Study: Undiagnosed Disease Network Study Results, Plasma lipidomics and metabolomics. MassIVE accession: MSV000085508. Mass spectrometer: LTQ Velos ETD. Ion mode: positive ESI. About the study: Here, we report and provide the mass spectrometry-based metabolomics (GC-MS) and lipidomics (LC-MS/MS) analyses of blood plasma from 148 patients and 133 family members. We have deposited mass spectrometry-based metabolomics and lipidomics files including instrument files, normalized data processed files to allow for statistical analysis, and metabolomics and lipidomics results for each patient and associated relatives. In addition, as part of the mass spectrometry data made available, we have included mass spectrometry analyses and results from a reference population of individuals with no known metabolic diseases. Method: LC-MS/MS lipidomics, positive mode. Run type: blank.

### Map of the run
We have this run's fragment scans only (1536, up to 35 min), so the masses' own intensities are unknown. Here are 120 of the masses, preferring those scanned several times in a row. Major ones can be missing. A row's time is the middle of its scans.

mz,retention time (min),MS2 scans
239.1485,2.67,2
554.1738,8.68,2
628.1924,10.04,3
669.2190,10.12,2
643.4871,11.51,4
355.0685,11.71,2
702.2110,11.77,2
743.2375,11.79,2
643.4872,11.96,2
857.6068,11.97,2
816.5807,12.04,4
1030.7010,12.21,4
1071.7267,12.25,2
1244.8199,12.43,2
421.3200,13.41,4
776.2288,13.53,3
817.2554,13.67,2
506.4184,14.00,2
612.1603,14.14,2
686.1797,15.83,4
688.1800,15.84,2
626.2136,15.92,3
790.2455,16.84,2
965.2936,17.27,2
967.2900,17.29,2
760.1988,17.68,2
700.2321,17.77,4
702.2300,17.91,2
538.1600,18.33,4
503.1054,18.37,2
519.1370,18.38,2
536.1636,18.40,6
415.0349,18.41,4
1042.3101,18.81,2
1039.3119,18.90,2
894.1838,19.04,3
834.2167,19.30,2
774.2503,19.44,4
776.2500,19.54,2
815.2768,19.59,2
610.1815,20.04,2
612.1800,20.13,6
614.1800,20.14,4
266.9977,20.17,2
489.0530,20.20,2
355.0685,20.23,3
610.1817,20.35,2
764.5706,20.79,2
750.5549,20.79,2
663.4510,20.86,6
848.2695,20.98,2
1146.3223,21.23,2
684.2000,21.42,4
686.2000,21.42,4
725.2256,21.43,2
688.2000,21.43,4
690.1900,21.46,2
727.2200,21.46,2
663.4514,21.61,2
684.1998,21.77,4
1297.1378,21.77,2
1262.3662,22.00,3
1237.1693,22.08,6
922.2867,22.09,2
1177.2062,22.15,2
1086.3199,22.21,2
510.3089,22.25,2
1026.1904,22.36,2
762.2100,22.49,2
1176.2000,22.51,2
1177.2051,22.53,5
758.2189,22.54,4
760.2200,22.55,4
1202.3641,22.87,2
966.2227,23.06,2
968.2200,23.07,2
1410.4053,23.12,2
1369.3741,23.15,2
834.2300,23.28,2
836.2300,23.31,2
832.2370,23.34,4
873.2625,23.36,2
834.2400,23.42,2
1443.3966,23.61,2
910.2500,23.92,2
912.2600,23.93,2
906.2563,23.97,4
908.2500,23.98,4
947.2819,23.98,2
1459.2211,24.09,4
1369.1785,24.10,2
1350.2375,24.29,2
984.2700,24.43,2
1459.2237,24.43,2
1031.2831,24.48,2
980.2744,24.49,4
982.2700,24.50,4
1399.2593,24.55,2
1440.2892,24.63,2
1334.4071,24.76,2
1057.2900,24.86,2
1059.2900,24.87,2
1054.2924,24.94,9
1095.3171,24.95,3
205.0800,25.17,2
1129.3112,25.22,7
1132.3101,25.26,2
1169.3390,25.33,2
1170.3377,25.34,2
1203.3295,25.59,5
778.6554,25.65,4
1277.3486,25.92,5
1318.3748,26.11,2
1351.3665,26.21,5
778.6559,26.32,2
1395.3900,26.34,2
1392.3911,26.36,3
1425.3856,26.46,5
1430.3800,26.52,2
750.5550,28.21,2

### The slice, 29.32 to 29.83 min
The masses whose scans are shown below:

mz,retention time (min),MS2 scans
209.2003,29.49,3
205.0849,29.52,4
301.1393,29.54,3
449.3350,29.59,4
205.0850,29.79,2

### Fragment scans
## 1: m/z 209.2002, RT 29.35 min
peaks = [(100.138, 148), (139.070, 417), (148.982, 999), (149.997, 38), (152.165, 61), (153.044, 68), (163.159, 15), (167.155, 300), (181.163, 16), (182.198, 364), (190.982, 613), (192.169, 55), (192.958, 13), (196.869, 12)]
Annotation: Ion formula probably C13H25N2+. A better scan would help confirm this. Some main peaks are unassigned, so the spectrum may be mixed.

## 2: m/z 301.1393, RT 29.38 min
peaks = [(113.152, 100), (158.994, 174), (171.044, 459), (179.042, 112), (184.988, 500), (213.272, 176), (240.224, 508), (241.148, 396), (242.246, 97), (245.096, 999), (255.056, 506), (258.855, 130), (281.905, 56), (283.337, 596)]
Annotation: Ion formula probably C16H22NaO4+. A better scan would help confirm this.

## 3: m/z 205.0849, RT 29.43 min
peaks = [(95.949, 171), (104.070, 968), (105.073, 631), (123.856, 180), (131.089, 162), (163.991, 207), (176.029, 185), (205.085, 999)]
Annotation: Ion formula probably C12H13O3+. A better scan would help confirm this.

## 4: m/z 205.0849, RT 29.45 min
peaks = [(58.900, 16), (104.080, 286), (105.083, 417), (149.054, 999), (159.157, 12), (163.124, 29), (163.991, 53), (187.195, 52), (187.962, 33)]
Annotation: Ion formula probably C12H13O3+. A better scan would help confirm this. Some main peaks are unassigned, so the spectrum may be mixed.

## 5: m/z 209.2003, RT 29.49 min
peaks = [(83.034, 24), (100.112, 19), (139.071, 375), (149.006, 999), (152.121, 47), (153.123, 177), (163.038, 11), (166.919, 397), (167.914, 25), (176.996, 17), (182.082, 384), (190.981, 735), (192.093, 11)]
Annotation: Ion formula probably C13H25N2+. A better scan would help confirm this. Some main peaks are unassigned, so the spectrum may be mixed.

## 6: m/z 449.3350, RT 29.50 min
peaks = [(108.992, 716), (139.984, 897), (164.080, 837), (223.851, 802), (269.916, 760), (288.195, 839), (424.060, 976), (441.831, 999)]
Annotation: Ion formula probably C26H45N2O4+. A better scan would help confirm this.

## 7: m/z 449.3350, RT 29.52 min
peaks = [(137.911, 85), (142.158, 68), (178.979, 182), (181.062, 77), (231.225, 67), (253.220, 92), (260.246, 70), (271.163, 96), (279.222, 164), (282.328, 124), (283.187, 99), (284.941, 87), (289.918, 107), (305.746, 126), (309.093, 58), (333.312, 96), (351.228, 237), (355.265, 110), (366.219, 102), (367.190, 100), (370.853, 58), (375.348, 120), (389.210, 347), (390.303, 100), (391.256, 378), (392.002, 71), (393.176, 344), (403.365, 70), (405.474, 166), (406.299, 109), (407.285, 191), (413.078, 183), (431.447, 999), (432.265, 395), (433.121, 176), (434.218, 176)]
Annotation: Ion formula probably C26H45N2O4+. A better scan would help confirm this. Some main peaks are unassigned, so the spectrum may be mixed.

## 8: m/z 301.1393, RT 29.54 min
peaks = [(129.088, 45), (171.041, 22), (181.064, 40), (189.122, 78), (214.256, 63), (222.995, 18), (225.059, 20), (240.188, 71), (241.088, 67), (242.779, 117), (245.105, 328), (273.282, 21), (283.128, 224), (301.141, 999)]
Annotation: Ion formula C16H22NaO4+; adduct and structure open. This ion alone may not settle the call.

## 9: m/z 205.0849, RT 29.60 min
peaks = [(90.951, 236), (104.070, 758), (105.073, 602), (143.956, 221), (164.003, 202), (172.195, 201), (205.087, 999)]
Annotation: Ion formula probably C12H13O3+. A better scan would help confirm this.

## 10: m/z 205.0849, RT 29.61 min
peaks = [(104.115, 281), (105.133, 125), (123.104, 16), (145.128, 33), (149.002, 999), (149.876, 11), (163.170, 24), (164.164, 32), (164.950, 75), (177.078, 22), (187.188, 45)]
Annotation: Ion formula probably C12H13O3+. A better scan would help confirm this. Some main peaks are unassigned, so the spectrum may be mixed.

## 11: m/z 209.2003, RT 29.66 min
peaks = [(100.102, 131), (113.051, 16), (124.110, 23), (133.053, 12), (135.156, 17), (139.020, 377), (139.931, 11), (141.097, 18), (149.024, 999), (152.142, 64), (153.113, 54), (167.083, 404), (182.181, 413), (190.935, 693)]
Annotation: Ion formula probably C13H25N2+. A better scan would help confirm this. Some main peaks are unassigned, so the spectrum may be mixed.

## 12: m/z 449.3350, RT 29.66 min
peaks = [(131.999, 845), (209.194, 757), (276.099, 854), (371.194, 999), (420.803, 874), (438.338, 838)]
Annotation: Ion formula probably C26H45N2O4+. A better scan would help confirm this.

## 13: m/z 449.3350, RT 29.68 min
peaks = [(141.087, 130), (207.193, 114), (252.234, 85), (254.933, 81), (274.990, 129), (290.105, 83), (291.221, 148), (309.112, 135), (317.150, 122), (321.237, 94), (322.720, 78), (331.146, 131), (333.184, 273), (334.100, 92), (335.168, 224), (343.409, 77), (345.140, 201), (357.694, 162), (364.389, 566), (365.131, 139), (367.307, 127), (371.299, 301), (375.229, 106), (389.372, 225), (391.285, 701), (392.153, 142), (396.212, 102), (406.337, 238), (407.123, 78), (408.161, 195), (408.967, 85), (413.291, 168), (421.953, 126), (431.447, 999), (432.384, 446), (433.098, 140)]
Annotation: Ion formula probably C26H45N2O4+. A better scan would help confirm this. Some main peaks are unassigned, so the spectrum may be mixed.

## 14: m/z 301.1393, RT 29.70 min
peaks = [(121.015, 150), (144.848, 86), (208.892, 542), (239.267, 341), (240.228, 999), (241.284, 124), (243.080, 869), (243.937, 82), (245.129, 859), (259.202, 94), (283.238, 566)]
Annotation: Ion formula probably C16H22NaO4+. A better scan would help confirm this.

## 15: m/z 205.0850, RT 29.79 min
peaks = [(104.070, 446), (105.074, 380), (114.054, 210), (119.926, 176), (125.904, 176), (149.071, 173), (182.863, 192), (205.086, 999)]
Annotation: Ion formula C12H13O3+; adduct and structure open. A better scan would help confirm this.

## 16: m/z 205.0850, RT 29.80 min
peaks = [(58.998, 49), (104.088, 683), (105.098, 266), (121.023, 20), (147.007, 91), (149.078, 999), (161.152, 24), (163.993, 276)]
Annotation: Ion formula probably C12H13O3+. A better scan would help confirm this. Some main peaks are unassigned, so the spectrum may be mixed.

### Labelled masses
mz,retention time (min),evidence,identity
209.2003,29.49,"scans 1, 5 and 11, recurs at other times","tentatively C13H25N2+ (the spectrum may be mixed) (perhaps background, or a peak's tail)"
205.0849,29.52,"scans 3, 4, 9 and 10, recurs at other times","tentatively C12H13O3+ (perhaps background, or a peak's tail)"
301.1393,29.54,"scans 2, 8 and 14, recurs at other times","tentatively C16H22NaO4+ (perhaps background, or a peak's tail)"
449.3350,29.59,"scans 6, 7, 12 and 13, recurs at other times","tentatively C26H45N2O4+ (perhaps background, or a peak's tail)"
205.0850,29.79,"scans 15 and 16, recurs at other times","probably C12H13O3+ (perhaps background, or a peak's tail)"